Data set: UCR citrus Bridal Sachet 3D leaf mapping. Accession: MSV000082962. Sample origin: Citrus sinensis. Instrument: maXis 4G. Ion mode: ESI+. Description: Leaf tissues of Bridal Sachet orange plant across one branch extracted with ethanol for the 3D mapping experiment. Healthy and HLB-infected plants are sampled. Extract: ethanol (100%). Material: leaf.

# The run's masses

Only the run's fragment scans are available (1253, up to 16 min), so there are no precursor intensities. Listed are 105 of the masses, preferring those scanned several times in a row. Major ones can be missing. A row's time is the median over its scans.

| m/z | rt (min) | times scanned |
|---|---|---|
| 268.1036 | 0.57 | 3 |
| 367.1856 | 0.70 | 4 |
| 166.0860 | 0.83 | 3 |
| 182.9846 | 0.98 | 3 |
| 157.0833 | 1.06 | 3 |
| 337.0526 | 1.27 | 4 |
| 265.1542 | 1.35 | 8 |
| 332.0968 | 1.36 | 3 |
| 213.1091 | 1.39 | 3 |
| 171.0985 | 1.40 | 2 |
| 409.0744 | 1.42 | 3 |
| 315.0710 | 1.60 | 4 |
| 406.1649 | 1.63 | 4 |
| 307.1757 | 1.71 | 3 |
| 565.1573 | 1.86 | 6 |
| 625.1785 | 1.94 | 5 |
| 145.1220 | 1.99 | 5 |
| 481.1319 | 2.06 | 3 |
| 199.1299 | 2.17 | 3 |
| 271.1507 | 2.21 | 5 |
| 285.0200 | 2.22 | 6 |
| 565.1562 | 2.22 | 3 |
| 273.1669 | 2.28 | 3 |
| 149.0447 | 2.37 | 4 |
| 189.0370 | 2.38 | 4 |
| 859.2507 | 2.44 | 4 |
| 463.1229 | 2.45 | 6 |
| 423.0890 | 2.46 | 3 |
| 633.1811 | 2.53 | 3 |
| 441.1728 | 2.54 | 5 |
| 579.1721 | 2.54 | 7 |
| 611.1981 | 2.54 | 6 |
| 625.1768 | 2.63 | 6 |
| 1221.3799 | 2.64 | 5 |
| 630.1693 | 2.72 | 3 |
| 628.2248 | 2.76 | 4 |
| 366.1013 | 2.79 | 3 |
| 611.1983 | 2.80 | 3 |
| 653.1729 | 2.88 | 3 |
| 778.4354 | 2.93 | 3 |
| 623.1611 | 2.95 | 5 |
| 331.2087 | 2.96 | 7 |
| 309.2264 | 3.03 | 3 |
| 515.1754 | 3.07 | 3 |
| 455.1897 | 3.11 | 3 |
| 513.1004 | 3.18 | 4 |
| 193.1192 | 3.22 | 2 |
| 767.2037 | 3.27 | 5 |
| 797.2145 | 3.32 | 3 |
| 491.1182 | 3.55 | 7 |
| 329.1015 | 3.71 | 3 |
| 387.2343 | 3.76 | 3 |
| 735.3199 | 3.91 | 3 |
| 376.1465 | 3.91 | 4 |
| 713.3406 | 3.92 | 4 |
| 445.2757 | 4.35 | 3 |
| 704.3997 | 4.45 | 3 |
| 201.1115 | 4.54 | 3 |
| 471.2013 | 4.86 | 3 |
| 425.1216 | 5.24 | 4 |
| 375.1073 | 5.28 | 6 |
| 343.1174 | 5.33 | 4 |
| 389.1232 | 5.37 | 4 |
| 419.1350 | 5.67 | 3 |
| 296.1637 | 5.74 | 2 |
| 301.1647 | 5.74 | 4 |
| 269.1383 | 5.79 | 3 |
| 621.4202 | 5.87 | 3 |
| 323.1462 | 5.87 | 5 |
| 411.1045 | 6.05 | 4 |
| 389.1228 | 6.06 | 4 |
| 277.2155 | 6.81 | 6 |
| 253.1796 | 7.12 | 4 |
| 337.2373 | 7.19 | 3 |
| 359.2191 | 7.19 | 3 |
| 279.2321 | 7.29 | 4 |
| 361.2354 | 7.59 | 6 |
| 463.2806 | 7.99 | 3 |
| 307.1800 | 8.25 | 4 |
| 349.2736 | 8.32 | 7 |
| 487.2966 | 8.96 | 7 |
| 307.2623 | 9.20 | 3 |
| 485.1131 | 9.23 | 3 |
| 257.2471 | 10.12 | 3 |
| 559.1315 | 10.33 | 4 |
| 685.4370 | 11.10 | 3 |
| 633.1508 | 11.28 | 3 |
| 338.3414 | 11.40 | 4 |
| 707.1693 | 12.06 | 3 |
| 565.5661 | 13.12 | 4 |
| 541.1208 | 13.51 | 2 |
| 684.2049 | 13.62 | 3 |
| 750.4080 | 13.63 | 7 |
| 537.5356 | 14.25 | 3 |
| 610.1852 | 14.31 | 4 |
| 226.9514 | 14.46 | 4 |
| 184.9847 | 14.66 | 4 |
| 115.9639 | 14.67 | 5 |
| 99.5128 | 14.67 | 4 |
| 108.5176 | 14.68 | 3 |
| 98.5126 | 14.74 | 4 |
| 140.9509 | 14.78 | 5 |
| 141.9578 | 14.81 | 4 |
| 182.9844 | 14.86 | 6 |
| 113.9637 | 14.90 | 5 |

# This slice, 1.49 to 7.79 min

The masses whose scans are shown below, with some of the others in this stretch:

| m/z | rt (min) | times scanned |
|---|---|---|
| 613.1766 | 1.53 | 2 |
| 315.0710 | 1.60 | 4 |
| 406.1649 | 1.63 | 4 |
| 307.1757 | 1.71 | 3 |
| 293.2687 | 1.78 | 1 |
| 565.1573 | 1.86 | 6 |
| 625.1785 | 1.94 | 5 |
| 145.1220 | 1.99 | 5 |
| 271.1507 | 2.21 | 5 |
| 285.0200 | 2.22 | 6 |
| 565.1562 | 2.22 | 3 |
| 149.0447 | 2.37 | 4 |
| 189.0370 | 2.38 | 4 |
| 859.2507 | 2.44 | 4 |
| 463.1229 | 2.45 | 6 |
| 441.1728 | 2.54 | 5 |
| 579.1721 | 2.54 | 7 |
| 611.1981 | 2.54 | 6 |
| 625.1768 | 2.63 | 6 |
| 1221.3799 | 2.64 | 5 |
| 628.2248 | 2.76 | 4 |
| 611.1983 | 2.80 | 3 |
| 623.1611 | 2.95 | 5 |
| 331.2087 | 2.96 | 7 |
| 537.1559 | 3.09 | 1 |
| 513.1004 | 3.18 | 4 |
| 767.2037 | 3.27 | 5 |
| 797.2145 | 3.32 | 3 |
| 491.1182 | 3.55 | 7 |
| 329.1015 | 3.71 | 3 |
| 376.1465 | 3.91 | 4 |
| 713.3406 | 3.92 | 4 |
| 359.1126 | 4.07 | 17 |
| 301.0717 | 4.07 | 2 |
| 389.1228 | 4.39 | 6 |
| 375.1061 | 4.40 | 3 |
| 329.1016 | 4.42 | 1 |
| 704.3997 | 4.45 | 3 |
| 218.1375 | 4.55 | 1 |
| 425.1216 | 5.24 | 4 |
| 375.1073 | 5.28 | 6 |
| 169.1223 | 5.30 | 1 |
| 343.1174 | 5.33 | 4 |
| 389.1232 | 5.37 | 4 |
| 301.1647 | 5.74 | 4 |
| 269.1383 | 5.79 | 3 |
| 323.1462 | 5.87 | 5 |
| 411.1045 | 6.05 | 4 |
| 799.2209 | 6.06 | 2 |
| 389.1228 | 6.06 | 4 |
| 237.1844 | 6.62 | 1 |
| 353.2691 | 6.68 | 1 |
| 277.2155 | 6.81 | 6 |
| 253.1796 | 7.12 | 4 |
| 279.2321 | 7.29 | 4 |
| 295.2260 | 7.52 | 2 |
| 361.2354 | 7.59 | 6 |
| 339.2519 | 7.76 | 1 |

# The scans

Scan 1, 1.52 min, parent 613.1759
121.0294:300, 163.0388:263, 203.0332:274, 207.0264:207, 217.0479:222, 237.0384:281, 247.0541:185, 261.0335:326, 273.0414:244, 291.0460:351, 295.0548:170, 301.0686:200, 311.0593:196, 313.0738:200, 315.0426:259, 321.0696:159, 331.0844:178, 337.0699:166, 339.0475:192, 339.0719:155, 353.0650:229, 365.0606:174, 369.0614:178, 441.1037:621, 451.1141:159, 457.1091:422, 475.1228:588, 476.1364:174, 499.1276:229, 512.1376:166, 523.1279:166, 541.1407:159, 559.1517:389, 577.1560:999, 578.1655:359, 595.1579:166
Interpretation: C27H33O16+; most likely C27H32O16 as [M+H]+. No structure assigned.
Peak formulas, by exact mass:
121.0294 C7H5O2+
163.0388 C9H7O3+
203.0332 C11H7O4+
207.0264 C10H7O5+
217.0479 C12H9O4+
237.0384 C11H9O6+
291.0460 C14H11O7+
301.0686 C16H13O6+
311.0593 C10H15O11+
313.0738 C10H17O11+
331.0844 C10H19O12+
337.0699 C19H13O6+
339.0719 C15H15O9+
369.0614 C12H17O13+
441.1037 C19H21O12+
475.1228 C23H23O11+
499.1276 C18H27O16+
523.1279 C20H27O16+
577.1560 C27H29O14+
595.1579 C27H31O15+
Structure candidates for C27H32O16 [M+H]+, most likely first:
O=C1CC(O)(c2ccc(O)cc2)Oc2c1c(O)c(C1OC(CO)C(O)C(O)C1O)c(O)c2C1OC(CO)C(O)C(O)C1O, p=21%
Hydroxysafflor Yellow A, O=C1C(=C(O)C=Cc2ccc(O)cc2)C(O)=C(C2OC(CO)C(O)C(O)C2O)C(=O)C1(O)C1OC(CO)C(O)C(O)C1O, p=18%
O=C(CC(=O)c1c(O)c(C2OC(CO)C(O)C(O)C2O)c(O)c(C2OC(CO)C(O)C(O)C2O)c1O)c1ccc(O)cc1, p=11%
not listed, p=50%

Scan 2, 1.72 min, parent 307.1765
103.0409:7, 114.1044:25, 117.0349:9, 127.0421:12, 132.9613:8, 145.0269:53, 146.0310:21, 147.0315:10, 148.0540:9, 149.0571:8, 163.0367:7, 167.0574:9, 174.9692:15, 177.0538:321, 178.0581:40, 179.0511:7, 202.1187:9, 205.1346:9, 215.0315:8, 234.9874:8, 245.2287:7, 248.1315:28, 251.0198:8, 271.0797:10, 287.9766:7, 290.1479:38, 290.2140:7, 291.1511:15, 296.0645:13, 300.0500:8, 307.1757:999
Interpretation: Level 3: C15H22N4O3 | [M+H]+ | Feruloyl agmatine or isomer | COc1cc(C=CC(=O)NCCCCN=C(N)N)ccc1O.
Peak formulas, by exact mass:
145.0269 C9H5O2+
177.0538 C10H9O3+
290.1479 C15H20N3O3+
307.1757 precursor

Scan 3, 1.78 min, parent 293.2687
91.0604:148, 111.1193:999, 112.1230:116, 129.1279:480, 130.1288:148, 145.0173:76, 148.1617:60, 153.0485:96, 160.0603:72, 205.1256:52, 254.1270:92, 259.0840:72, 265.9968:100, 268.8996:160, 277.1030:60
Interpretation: Best ion formula, uncertain: C16H37O4+. A better scan would help confirm this. Some main peaks are unassigned, so the spectrum may be mixed.

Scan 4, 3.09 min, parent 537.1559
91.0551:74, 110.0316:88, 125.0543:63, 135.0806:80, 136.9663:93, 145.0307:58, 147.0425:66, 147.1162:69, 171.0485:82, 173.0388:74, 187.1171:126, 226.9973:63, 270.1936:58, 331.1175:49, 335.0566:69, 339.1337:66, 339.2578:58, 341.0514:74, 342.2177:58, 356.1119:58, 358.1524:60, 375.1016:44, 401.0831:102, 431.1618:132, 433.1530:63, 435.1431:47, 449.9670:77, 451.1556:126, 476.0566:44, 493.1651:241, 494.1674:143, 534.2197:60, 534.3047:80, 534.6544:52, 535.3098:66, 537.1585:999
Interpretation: Best ion formula, uncertain: C23H30NaO13+.
Peak formulas, by exact mass:
91.0551 C7H7+
135.0806 C9H11O+
147.1162 C11H15+
171.0485 C4H11O7+
331.1175 C18H19O6+
341.0514 C14H13O10+
375.1016 C17H20NaO8+
431.1618 C21H28NaO8+
451.1556 C20H28NaO10+
493.1651 C22H30NaO11+
537.1585 precursor

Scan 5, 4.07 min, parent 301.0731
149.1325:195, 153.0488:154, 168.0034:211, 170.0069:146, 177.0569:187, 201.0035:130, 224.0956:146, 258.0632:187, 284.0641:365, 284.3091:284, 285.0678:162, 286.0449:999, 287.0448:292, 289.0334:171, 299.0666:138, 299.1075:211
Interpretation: Composition C16H13O6+; not identified further. A better scan would help confirm this.

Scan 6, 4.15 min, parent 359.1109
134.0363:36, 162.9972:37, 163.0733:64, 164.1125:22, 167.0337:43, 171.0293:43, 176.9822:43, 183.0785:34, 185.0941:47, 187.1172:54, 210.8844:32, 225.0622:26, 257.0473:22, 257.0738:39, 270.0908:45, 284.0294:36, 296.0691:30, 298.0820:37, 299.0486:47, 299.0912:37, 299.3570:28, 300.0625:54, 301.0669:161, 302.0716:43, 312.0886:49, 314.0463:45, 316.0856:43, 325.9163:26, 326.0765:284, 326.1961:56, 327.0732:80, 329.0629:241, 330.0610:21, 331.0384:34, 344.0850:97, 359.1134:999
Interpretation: C19H19O7+; most likely C19H18O7 as [M+H]+. No structure assigned. Likely class: Flavonoids.
Peak formulas, by exact mass:
163.0733 C10H11O2+
167.0337 C8H7O4+
171.0293 C7H7O5+
183.0785 C13H11O+
185.0941 C13H13O+
299.0912 C17H15O5+
301.0669 C16H13O6+
329.0629 C17H13O7+
359.1134 precursor

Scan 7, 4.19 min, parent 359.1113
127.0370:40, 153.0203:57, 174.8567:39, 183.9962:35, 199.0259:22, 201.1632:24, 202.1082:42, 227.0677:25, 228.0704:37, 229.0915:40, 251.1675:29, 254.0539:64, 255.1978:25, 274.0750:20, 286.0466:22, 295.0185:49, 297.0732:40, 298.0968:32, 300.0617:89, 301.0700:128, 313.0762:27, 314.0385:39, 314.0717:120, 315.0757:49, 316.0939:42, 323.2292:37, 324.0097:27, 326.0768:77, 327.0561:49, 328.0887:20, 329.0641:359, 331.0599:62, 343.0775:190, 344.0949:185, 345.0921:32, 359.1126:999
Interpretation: C19H19O7+; most likely C19H18O7 as [M+H]+. No structure assigned. Likely class: Flavonoids.
Peak formulas, by exact mass:
127.0370 C6H7O3+
227.0677 C14H11O3+
297.0732 C17H13O5+
301.0700 C16H13O6+
329.0641 C17H13O7+
343.0775 C18H15O7+
359.1126 precursor

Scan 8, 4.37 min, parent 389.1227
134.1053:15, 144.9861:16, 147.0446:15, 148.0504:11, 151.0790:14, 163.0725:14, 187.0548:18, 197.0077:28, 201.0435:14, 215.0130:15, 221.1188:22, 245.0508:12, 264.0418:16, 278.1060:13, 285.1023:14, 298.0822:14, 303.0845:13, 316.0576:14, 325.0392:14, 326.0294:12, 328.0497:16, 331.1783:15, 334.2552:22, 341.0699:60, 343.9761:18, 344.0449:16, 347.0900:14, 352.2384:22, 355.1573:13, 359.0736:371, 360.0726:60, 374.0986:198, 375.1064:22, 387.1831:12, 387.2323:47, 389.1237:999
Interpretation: C20H21O8+; most likely C20H20O8 as [M+H]+. No structure assigned. Likely class: Flavonoids.
Peak formulas, by exact mass:
147.0446 C9H7O2+
197.0077 C8H5O6+
359.0736 C18H15O8+
375.1064 C19H19O8+
389.1237 precursor

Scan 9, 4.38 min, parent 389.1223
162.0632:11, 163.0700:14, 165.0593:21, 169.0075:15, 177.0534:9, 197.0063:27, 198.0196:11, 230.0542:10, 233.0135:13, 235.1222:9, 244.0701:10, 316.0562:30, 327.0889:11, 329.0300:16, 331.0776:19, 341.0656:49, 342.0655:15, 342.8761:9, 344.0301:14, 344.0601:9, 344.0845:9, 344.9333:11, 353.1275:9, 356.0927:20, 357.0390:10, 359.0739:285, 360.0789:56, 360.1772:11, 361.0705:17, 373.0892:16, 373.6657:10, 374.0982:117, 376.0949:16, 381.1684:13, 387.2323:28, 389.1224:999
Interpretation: C20H21O8+; most likely C20H20O8 as [M+H]+. No structure assigned. A better scan would help confirm this.
Peak formulas, by exact mass:
197.0063 C8H5O6+
331.0776 C17H15O7+
341.0656 C18H13O7+
359.0739 C18H15O8+
373.0892 C19H17O8+
389.1224 precursor

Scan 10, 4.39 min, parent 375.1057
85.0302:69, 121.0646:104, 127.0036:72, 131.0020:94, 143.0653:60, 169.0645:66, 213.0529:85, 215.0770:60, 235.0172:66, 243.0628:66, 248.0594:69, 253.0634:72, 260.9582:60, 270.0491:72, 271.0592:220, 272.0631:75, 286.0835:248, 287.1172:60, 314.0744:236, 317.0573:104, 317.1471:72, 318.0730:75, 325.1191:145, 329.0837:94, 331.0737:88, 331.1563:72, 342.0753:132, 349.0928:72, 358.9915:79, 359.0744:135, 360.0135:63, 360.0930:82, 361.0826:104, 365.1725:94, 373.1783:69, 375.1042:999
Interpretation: Best ion formula, uncertain: C19H19O8+.

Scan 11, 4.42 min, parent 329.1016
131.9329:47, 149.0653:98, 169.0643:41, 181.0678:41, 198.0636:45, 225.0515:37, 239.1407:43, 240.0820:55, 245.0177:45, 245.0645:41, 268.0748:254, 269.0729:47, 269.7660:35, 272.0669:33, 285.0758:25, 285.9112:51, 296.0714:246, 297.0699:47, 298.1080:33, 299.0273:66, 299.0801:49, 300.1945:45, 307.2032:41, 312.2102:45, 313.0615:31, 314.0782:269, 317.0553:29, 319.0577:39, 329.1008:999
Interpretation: C18H17O6+; most likely C18H16O6 as [M+H]+. No structure assigned.

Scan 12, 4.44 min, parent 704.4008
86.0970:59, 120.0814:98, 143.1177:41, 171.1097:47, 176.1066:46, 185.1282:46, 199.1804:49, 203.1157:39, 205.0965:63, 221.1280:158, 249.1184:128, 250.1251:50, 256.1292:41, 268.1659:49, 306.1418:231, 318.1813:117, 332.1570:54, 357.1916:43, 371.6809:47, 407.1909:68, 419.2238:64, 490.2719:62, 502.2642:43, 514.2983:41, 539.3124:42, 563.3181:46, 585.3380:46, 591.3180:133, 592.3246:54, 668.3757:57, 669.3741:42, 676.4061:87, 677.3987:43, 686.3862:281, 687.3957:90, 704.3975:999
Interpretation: C34H54N7O9+; most likely C34H53N7O9 as [M+H]+. No structure assigned. Likely class: Carboxylic acids and derivatives.
Peak formulas, by exact mass:
86.0970 C5H12N+
120.0814 C8H10N+
143.1177 C7H15N2O+
176.1066 C11H14NO+
185.1282 C9H17N2O2+
199.1804 C11H23N2O+
205.0965 C11H13N2O2+
221.1280 C12H17N2O2+
249.1184 C8H17N4O5+
268.1659 C13H22N3O3+
585.3380 C30H45N6O6+
591.3180 C33H43N4O6+
668.3757 C34H50N7O7+
676.4061 C33H54N7O8+
686.3862 C34H52N7O8+
704.3975 precursor

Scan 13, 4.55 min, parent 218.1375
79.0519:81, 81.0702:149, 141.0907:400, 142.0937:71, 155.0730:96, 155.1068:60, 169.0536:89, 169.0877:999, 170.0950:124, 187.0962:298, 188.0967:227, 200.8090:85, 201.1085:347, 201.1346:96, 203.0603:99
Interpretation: Best ion formula, uncertain: C10H20NO4+. Another ion of the same compound would help confirm this.

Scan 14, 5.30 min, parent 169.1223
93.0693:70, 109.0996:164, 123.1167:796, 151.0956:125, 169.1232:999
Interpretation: C10H17O2+; most likely C10H16O2 as [M+H]+. No structure assigned.
Peak formulas, by exact mass:
93.0693 C7H9+
109.0996 C8H13+
123.1167 C9H15+
169.1232 precursor
Structure candidates for C10H16O2 [M+H]+, most likely first:
Geranic acid, CC(C)=CCCC(C)=CC(=O)O, p=36%
Jasmine lactone, CCC=CCC1CCCC(=O)O1, p=3%
not listed, p=61%

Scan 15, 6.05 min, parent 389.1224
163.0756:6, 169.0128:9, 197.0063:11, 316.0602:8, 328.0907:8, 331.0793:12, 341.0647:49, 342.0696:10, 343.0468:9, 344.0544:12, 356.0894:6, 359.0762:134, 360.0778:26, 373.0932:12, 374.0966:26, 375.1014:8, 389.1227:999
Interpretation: [M+H]+ of 5-Demethylnobiletin (C20H20O8); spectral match. COc1ccc(-c2cc(=O)c3c(O)c(OC)c(OC)c(OC)c3o2)cc1OC.
Peak formulas, by exact mass:
163.0756 C10H11O2+
169.0128 C7H5O5+
197.0063 C8H5O6+
331.0793 C17H15O7+
341.0647 C18H13O7+
359.0762 C18H15O8+
373.0932 C19H17O8+
389.1227 precursor

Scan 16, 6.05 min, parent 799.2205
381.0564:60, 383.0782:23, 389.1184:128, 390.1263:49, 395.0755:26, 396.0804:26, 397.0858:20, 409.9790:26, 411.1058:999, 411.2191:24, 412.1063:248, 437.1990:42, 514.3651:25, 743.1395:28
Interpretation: Appears at about the same time as scan 15, and the two masses fit one molecule, C20H20O8, as [M+H]+ there and [2M+Na]+ here. The ion is then C40H40NaO16+.

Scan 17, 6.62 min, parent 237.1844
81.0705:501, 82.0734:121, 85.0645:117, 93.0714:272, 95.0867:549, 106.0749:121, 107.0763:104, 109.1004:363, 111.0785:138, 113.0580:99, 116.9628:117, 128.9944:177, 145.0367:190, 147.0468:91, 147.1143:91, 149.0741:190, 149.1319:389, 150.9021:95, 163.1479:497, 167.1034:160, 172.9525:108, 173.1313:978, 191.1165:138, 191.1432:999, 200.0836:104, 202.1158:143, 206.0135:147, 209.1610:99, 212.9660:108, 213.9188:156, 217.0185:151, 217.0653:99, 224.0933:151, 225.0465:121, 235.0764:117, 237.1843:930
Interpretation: Composition C15H25O2+; not identified further.
Peak formulas, by exact mass:
81.0705 C6H9+
85.0645 C5H9O+
95.0867 C7H11+
109.1004 C8H13+
111.0785 C7H11O+
113.0580 C6H9O2+
149.1319 C11H17+
163.1479 C12H19+
173.1313 C13H17+
191.1432 C13H19O+
237.1843 precursor

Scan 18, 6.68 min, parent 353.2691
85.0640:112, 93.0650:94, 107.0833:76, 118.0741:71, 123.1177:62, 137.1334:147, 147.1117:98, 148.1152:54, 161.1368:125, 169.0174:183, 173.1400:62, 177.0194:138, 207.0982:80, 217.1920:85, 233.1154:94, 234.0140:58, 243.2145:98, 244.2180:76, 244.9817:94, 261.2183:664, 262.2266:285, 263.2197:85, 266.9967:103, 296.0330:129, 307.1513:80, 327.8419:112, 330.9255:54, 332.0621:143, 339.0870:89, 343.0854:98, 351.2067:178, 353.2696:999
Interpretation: Best ion formula, uncertain: C21H37O4+.

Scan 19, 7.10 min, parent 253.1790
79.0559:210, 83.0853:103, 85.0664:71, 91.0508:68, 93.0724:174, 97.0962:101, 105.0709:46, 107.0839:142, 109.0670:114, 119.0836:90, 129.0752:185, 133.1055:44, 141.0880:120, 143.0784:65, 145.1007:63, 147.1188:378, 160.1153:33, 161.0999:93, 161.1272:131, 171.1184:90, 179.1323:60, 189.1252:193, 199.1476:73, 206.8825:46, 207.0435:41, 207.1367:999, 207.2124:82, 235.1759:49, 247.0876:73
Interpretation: C15H25O3+; most likely C15H24O3 as [M+H]+. No structure assigned. A better scan would help confirm this.
Peak formulas, by exact mass:
83.0853 C6H11+
105.0709 C8H9+
107.0839 C8H11+
119.0836 C9H11+
189.1252 C13H17O+
199.1476 C15H19+
207.1367 C13H19O2+
Structure candidates for C15H24O3 [M+H]+, most likely first:
ethyl 2-methyl-7-(5-oxocyclopenten-1-yl)heptanoate, CCOC(=O)C(C)CCCCCC1=CCCC1=O, p=11%
not listed, p=89%

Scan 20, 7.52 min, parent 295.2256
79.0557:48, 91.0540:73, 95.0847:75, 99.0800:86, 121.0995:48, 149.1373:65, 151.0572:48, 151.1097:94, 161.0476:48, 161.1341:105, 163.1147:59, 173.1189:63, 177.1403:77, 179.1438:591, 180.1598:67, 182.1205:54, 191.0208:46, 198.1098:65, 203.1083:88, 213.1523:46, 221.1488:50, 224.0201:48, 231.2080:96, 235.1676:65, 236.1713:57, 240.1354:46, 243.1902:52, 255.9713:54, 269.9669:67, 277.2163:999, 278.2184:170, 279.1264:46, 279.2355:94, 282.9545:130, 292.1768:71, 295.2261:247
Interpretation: C18H31O3+; most likely C18H30O3 as [M+H]+. No structure assigned.
Peak formulas, by exact mass:
91.0540 C7H7+
95.0847 C7H11+
99.0800 C6H11O+
121.0995 C9H13+
151.1097 C10H15O+
179.1438 C12H19O+
231.2080 C17H27+
235.1676 C15H23O2+
277.2163 C18H29O2+
295.2261 precursor

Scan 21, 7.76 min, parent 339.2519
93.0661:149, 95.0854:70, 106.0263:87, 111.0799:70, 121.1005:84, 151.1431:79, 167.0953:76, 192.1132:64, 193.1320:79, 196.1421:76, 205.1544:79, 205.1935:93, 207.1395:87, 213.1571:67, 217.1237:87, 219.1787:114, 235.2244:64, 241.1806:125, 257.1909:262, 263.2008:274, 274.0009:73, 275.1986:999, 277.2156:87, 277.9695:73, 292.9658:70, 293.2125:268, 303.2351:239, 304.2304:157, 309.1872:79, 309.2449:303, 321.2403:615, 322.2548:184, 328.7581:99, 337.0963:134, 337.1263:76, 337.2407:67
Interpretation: Composition C20H35O4+; not identified further.
Peak formulas, by exact mass:
95.0854 C7H11+
111.0799 C7H11O+
121.1005 C9H13+
205.1935 C15H25+
241.1806 C14H25O3+
257.1909 C18H25O+
263.2008 C17H27O2+
275.1986 C18H27O2+
277.2156 C18H29O2+
293.2125 C18H29O3+
321.2403 C20H33O3+

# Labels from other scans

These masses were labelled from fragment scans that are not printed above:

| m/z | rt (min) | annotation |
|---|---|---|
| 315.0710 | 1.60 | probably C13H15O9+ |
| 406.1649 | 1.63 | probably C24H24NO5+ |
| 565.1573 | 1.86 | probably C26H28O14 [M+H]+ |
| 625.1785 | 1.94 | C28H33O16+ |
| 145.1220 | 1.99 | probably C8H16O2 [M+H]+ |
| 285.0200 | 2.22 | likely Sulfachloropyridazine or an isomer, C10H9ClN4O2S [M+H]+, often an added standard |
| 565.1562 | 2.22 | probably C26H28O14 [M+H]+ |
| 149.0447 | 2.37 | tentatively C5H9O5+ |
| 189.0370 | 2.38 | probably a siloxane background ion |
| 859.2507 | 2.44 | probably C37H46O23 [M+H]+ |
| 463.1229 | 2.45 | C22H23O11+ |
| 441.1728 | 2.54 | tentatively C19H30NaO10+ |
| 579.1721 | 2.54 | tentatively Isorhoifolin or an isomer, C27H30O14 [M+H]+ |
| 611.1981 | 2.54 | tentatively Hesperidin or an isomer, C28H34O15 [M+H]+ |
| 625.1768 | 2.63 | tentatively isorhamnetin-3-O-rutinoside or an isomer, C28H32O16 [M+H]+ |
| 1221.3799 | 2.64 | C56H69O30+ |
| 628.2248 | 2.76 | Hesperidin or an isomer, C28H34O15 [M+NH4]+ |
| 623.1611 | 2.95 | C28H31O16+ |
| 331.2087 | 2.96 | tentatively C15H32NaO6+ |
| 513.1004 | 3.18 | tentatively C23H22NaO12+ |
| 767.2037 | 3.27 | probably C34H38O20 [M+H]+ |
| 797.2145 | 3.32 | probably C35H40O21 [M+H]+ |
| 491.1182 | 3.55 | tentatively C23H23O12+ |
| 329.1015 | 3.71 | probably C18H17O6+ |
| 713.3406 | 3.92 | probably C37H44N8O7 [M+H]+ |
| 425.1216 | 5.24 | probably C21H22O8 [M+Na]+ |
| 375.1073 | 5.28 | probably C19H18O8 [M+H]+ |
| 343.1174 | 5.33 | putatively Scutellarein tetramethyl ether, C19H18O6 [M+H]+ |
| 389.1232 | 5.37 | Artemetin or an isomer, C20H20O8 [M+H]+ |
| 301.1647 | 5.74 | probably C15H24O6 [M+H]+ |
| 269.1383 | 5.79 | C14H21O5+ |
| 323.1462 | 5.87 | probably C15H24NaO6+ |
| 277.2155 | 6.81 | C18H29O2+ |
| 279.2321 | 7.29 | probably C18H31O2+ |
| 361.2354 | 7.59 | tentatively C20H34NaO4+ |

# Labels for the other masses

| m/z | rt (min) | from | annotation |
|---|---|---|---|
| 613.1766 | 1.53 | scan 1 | probably C27H32O16 [M+H]+ |
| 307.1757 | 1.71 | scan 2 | tentatively Feruloyl agmatine or an isomer, C15H22N4O3 [M+H]+ |
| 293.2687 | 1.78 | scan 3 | tentatively C16H37O4+ (the spectrum may be mixed) |
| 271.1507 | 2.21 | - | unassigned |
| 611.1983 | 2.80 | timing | probably [M+H]+ of the molecule that gives 628.2248 (Hesperidin or an isomer) |
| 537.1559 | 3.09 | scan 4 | tentatively C23H30NaO13+ |
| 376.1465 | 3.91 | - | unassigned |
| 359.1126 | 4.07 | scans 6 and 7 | probably C19H18O7 [M+H]+ |
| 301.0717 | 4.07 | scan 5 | probably C16H13O6+ |
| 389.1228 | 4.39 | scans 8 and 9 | probably C20H20O8 [M+H]+ |
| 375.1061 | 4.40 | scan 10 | tentatively C19H19O8+ |
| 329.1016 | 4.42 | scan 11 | probably C18H16O6 [M+H]+ |
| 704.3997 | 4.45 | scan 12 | probably C34H53N7O9 [M+H]+ |
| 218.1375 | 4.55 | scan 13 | tentatively C10H20NO4+ |
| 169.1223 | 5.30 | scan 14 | probably C10H16O2 [M+H]+ |
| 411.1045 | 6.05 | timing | probably [M+Na]+ of the molecule that gives 389.1228 (putatively 5-Demethylnobiletin) |
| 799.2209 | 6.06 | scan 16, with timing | probably [2M+Na]+ of the molecule that gives 389.1228 (putatively 5-Demethylnobiletin) |
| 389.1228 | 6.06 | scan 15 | putatively 5-Demethylnobiletin, C20H20O8 [M+H]+ |
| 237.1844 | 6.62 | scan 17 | C15H25O2+ |
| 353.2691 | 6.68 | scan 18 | tentatively C21H37O4+ |
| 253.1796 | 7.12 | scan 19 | probably C15H24O3 [M+H]+ |
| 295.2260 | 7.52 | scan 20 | probably C18H30O3 [M+H]+ |
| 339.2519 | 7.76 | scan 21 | C20H35O4+ |

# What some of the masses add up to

- At 2.76 min, 2 masses probably come from one molecule, Hesperidin or an isomer (C28H34O15): 628.2248 [M+NH4]+ and 611.1983 [M+H]+.
- At 6.06 min, 3 masses probably come from one molecule, putatively 5-Demethylnobiletin (C20H20O8): 389.1228 [M+H]+, 411.1045 [M+Na]+ and 799.2209 [2M+Na]+.